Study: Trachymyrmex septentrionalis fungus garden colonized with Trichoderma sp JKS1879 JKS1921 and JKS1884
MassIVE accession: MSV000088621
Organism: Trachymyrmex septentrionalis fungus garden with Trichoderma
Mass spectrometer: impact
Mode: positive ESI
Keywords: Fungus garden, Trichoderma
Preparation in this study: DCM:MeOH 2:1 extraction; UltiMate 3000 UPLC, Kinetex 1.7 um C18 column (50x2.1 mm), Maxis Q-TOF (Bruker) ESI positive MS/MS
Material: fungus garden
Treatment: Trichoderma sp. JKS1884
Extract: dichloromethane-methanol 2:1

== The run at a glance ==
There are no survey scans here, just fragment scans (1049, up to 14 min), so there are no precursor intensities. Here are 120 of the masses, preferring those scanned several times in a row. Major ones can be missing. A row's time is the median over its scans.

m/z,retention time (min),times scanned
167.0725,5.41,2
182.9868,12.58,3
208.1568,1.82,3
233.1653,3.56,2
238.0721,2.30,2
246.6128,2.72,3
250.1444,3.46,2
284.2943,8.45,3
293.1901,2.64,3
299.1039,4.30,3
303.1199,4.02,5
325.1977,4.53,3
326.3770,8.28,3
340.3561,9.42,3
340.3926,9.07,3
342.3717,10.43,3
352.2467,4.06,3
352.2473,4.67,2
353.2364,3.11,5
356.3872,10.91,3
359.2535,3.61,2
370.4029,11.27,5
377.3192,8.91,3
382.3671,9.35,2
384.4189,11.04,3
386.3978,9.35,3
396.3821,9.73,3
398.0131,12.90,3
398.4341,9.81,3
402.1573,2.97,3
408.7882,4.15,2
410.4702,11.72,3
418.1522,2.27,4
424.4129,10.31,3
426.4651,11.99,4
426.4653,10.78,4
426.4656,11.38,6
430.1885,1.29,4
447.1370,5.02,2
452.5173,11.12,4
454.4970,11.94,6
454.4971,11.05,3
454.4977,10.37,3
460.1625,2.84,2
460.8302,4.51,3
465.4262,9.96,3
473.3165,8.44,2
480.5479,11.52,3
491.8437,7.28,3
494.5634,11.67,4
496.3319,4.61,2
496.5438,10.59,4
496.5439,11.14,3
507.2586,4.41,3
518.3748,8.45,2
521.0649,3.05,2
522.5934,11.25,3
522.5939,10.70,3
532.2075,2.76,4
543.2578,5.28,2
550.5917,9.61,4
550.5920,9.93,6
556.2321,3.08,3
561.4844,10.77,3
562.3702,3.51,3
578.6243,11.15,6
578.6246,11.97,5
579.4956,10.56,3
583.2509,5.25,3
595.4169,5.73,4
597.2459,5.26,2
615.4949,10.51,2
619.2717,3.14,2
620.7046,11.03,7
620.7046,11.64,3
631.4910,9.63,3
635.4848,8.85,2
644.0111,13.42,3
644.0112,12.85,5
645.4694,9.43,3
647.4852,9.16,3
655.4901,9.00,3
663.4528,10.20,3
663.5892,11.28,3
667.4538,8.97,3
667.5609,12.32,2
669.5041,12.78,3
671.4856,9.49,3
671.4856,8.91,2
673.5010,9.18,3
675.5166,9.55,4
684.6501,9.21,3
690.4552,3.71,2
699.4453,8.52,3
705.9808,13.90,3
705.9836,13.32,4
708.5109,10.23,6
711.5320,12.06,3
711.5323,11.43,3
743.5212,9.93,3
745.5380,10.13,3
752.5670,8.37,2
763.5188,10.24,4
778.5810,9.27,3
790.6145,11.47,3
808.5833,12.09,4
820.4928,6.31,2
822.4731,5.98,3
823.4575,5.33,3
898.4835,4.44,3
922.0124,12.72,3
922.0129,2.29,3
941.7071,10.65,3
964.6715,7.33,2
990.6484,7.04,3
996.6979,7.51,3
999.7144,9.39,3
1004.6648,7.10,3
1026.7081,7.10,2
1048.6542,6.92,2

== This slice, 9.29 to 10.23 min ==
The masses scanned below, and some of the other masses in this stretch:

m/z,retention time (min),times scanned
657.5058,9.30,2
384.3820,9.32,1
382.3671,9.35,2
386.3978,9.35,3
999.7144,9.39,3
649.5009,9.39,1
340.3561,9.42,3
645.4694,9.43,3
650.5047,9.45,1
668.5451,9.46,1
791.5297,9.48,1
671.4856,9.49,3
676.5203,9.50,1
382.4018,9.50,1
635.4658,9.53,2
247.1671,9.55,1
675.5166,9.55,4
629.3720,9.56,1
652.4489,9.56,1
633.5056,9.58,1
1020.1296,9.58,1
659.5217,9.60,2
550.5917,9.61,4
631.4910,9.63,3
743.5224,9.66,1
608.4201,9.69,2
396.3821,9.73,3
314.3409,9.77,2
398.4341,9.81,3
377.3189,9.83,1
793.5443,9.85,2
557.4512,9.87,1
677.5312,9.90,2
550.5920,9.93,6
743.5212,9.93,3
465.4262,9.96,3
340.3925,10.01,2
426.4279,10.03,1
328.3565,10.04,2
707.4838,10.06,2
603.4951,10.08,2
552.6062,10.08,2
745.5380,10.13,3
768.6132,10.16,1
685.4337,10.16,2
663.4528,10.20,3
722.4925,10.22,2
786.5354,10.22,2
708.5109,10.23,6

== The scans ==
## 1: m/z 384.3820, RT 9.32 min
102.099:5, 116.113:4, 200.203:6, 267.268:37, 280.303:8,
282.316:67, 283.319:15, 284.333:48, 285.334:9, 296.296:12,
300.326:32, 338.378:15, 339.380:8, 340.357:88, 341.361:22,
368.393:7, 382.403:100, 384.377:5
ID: The ion is C24H50NO2+. A better scan would help confirm this.
Structure candidates for C24H49NO2 [M+H]+, most likely first: 4-methyl-2-(octadecylamino)pentanoic acid, CCCCCCCCCCCCCCCCCCNC(CC(C)C)C(=O)O, p=0.10; CCCCCCCCCCCCCCCCCC(=O)NCCCCCCO (in silico), p=0.04; 3-methyl-2-(octadecylamino)pentanoic acid, CCCCCCCCCCCCCCCCCCNC(C(=O)O)C(C)CC, p=0.03; something else, p=0.83
Fragment ions: 340.357 C22H46NO+ loss of C2H4O; 338.378 C23H48N+ loss of CH2O2; 300.326 C19H42NO+ loss of C5H8O; 296.296 C19H38NO+ loss of C5H12O; 284.333 C19H42N+; 282.316 C19H40N+; 280.303 C19H38N+; 267.268 C18H35O+; 200.203 C12H26NO+

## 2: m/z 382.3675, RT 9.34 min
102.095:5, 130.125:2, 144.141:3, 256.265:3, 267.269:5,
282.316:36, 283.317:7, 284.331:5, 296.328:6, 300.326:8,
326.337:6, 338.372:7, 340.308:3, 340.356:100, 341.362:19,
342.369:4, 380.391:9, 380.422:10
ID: The ion is C24H48NO2+. A better scan would help confirm this.

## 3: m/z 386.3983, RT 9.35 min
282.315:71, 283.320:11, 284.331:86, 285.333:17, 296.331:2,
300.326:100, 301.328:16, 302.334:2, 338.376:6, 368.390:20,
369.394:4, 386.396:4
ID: Likely formula C24H51NO2 ([M+H]+, ion C24H52NO2+).
Fragment ions: 368.390 C24H50NO+ loss of H2O; 300.326 C19H42NO+ loss of C5H10O; 284.331 C19H42N+

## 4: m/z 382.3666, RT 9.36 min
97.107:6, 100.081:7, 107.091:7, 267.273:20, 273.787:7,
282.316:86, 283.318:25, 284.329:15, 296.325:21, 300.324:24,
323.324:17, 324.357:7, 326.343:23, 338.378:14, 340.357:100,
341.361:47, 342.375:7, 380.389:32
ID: The ion is C24H48NO2+. A better scan would help confirm this.
Fragment ions: 340.357 C22H46NO+ loss of C2H2O; 338.378 C23H48N+ loss of CO2; 326.343 C21H44NO+ loss of C3H4O; 282.316 C19H40N+

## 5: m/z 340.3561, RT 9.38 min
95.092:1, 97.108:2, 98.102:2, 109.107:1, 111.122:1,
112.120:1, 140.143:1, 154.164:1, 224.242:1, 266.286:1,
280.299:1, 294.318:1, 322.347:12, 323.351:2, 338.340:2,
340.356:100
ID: Likely formula C22H45NO ([M+H]+, ion C22H46NO+).
Structure candidates for C22H45NO [M+H]+, most likely first: 2-[[(Z)-icos-11-enyl]amino]ethanol, CCCCCCCCC=CCCCCCCCCCCNCCO, p=0.28; 3-(nonadec-1-enylamino)propan-1-ol, CCCCCCCCCCCCCCCCCC=CNCCCO, p=0.06; CCCCCCCCCCCCCCCCC1CCC(O)C(C)N1 (in silico), p=0.03; something else, p=0.63
Fragment ions: 340.356 C22H46NO+ precursor; 322.347 C22H44N+ loss of H2O; 294.318 C20H40N+ loss of C2H6O; 266.286 C18H36N+ loss of C4H10O; 140.143 C9H18N+

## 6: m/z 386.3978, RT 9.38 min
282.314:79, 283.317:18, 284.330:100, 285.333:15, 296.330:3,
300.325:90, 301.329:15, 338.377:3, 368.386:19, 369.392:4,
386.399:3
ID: Best ion formula, uncertain: C24H52NO2+. This ion alone may not settle the call.

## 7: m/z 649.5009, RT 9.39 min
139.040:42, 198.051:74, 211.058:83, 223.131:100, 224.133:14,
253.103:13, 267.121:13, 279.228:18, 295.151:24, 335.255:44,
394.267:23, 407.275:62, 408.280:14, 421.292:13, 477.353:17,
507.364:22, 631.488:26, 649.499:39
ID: Best ion formula, uncertain: C37H70NaO7+.
Fragment ions: 649.499 C37H70NaO7+ precursor; 421.292 C23H42NaO5+; 335.255 C19H36NaO3+; 267.121 C12H20NaO5+; 223.131 C11H20NaO3+; 211.058 C8H12NaO5+; 139.040 C7H7O3+

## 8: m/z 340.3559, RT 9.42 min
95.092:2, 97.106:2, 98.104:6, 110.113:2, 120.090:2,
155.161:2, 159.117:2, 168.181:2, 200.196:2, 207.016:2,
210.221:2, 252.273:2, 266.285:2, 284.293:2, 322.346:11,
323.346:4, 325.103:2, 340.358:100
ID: Best ion formula, uncertain: C22H46NO+.

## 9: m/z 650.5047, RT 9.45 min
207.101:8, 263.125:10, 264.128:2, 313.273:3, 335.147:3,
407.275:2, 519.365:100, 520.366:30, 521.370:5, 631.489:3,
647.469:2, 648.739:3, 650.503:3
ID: Best ion formula, uncertain: C37H70NaO7+. The selected precursor is its M+1 isotope peak.

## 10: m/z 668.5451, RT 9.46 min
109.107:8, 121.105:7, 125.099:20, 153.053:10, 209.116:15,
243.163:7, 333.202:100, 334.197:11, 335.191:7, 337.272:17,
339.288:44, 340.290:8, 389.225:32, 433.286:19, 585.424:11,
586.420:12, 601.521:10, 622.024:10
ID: Best ion formula, uncertain: C39H74NO7+. Some main peaks are unassigned, so the spectrum may be mixed.

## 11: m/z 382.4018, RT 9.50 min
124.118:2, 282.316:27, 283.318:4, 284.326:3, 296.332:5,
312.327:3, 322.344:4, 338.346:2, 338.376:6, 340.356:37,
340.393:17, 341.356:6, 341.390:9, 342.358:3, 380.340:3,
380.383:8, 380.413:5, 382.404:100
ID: The ion is C25H52NO+. A better scan would help confirm this.

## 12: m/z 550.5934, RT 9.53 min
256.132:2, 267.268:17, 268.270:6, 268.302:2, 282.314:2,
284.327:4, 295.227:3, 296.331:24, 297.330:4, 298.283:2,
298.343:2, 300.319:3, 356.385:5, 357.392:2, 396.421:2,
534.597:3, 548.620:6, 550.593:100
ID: Best ion formula, uncertain: C37H76NO+.
Fragment ions: 550.593 C37H76NO+ precursor; 396.421 C26H54NO+; 296.331 C20H42N+; 268.302 C18H38N+; 267.268 C18H35O+

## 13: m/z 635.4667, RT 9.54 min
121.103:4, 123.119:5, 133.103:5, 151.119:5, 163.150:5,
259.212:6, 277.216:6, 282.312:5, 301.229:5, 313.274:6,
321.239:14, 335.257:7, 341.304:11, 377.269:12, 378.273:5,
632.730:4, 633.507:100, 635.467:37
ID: Fragments with one fitting formula: 163.150 C12H19+, 123.119 C9H15+.

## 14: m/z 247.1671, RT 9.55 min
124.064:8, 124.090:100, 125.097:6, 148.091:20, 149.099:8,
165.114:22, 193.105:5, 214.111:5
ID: Best ion formula, uncertain: C12H19N6+. The call may need more than this one scan. Some main peaks are unassigned, so the spectrum may be mixed.

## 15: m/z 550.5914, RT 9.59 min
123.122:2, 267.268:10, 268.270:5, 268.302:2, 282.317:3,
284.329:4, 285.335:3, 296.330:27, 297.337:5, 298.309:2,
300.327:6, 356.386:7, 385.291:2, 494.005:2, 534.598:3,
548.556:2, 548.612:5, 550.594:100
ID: Best ion formula, uncertain: C37H76NO+. A better scan would help confirm this.

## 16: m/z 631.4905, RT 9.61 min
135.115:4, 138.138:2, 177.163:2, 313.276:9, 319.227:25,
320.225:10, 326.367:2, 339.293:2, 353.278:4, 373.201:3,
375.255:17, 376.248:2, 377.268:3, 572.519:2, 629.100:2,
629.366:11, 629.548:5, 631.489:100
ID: Best ion formula, uncertain: C37H68NaO6+.
Fragment ions: 631.489 C37H68NaO6+ precursor; 375.255 C21H36NaO4+; 339.293 C21H39O3+; 313.276 C19H37O3+

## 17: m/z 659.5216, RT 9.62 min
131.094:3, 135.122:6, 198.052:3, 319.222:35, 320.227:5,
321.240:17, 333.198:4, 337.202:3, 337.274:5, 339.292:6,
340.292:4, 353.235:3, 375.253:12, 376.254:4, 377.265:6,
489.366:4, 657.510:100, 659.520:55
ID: Best ion formula, uncertain: C39H72NaO6+. The call may need more than this one scan.

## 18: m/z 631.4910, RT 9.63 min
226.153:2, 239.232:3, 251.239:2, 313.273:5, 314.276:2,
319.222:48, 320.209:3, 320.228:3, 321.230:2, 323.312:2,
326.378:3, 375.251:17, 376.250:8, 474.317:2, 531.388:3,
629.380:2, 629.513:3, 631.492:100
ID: Best ion formula, uncertain: C37H68NaO6+. A better scan would help confirm this.

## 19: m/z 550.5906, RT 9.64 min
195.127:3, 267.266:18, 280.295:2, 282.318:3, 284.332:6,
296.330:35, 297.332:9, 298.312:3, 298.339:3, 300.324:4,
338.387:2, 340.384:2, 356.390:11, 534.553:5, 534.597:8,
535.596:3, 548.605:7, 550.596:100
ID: Best ion formula, uncertain: C37H76NO+. A better scan would help confirm this.

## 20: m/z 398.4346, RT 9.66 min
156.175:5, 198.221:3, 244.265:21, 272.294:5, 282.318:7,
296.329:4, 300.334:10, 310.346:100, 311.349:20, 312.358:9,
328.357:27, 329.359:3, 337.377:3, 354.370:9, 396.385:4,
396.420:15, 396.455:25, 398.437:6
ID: Best ion formula, uncertain: C26H56NO+. A better scan would help confirm this.

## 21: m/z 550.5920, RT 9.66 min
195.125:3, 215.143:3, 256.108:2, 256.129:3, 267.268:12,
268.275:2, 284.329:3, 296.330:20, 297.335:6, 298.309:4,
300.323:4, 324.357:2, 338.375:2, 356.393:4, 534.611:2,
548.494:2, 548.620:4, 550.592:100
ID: Best ion formula, uncertain: C37H76NO+. A better scan would help confirm this.

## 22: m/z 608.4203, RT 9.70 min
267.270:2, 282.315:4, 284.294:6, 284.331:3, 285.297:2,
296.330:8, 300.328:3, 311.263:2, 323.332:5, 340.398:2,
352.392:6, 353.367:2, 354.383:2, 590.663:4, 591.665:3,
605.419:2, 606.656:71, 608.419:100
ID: Best ion formula, uncertain: C36H60NNaO3P+. This ion alone may not settle the call.

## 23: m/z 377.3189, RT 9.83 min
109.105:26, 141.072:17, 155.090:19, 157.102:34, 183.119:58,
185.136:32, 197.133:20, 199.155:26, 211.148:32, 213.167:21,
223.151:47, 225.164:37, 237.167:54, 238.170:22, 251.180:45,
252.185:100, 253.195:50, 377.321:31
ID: Not annotated.

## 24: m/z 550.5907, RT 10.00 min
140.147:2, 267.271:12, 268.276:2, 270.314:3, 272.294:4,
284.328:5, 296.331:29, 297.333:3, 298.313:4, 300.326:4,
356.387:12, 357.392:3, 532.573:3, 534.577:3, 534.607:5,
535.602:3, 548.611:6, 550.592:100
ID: Best ion formula, uncertain: C37H76NO+. A better scan would help confirm this.
Fragment ions: 550.592 C37H76NO+ precursor; 300.326 C19H42NO+; 298.313 C19H40NO+; 296.331 C20H42N+; 272.294 C17H38NO+; 267.271 C18H35O+

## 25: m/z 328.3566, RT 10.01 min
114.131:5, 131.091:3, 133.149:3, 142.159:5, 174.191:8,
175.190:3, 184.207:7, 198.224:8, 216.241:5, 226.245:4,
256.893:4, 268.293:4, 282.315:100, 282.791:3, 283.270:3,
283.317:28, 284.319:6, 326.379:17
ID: Best ion formula, uncertain: C21H46NO+. The call may need more than this one scan.

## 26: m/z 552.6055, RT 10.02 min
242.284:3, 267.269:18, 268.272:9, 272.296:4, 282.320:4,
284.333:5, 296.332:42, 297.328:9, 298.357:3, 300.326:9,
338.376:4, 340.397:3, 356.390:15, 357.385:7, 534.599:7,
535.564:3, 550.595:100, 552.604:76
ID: Tentative formulas, best first: C37H78NO+ 0.68. The first would be C37H77NO as [M+H]+. If C37H78NO+: fragment formulas: 534.599 C37H76N+, 356.390 C23H50NO+, 300.326 C19H42NO+, 296.332 C20H42N+, 284.333 C19H42N+, 267.269 C18H35O+.

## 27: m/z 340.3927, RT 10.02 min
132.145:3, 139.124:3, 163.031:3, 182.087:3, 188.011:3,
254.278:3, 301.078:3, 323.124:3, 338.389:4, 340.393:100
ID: Best ion formula, uncertain: C23H50N+. A better scan would help confirm this.

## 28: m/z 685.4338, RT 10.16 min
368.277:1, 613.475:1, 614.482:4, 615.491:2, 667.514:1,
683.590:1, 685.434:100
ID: The ion is C42H63NaO4P+. This ion alone may not settle the call.

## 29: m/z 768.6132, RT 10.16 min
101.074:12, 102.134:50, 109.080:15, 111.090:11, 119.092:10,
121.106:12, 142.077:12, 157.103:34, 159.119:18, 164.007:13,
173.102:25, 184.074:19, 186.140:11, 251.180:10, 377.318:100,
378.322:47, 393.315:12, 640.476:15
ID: Best ion formula, uncertain: C48H82NO6+.
Fragment ions: 640.476 C40H64O6+•; 393.315 C28H41O+; 251.180 C19H23+; 186.140 C14H18+•; 159.119 C12H15+; 157.103 C12H13+

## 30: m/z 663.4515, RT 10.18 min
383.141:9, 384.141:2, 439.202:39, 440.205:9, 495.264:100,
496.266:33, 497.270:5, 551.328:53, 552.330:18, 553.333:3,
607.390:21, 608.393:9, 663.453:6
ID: Best ion formula, uncertain: C42H64O4P+. This ion alone may not settle the call.

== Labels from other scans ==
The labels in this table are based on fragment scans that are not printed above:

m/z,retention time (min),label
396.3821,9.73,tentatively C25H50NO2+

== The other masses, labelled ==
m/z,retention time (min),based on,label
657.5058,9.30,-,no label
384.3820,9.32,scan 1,probably C24H50NO2+
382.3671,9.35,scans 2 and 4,probably C24H48NO2+
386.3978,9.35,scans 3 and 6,probably C24H51NO2 [M+H]+
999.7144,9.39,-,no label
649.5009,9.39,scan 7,tentatively C37H70NaO7+
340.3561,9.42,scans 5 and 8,probably C22H45NO [M+H]+
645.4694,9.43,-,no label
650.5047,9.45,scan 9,perhaps an isotope peak of C37H70NaO7+
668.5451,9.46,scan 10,tentatively C39H74NO7+ (the spectrum may be mixed)
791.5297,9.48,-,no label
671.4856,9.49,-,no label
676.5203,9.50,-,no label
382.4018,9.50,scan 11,probably C25H52NO+
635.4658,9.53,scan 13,no label
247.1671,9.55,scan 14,tentatively C12H19N6+ (the spectrum may be mixed)
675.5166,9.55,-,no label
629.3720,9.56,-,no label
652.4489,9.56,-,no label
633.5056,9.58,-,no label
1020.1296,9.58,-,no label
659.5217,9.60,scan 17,tentatively C39H72NaO6+
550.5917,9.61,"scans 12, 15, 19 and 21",tentatively C37H76NO+
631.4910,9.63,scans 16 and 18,tentatively C37H68NaO6+
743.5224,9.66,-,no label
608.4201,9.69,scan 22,tentatively C36H60NNaO3P+
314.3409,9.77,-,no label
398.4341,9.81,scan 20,tentatively C26H56NO+
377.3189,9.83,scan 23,no label
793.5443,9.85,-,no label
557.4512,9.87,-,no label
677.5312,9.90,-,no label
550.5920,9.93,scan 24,tentatively C37H76NO+
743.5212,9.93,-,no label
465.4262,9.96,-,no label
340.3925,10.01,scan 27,tentatively C23H50N+
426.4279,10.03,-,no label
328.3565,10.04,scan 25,tentatively C21H46NO+
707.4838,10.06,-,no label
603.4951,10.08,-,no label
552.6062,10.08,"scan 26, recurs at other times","no label (perhaps background, or a peak's tail)"
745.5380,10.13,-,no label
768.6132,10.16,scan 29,tentatively C48H82NO6+
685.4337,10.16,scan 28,probably C42H63NaO4P+
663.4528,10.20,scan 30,tentatively C42H64O4P+
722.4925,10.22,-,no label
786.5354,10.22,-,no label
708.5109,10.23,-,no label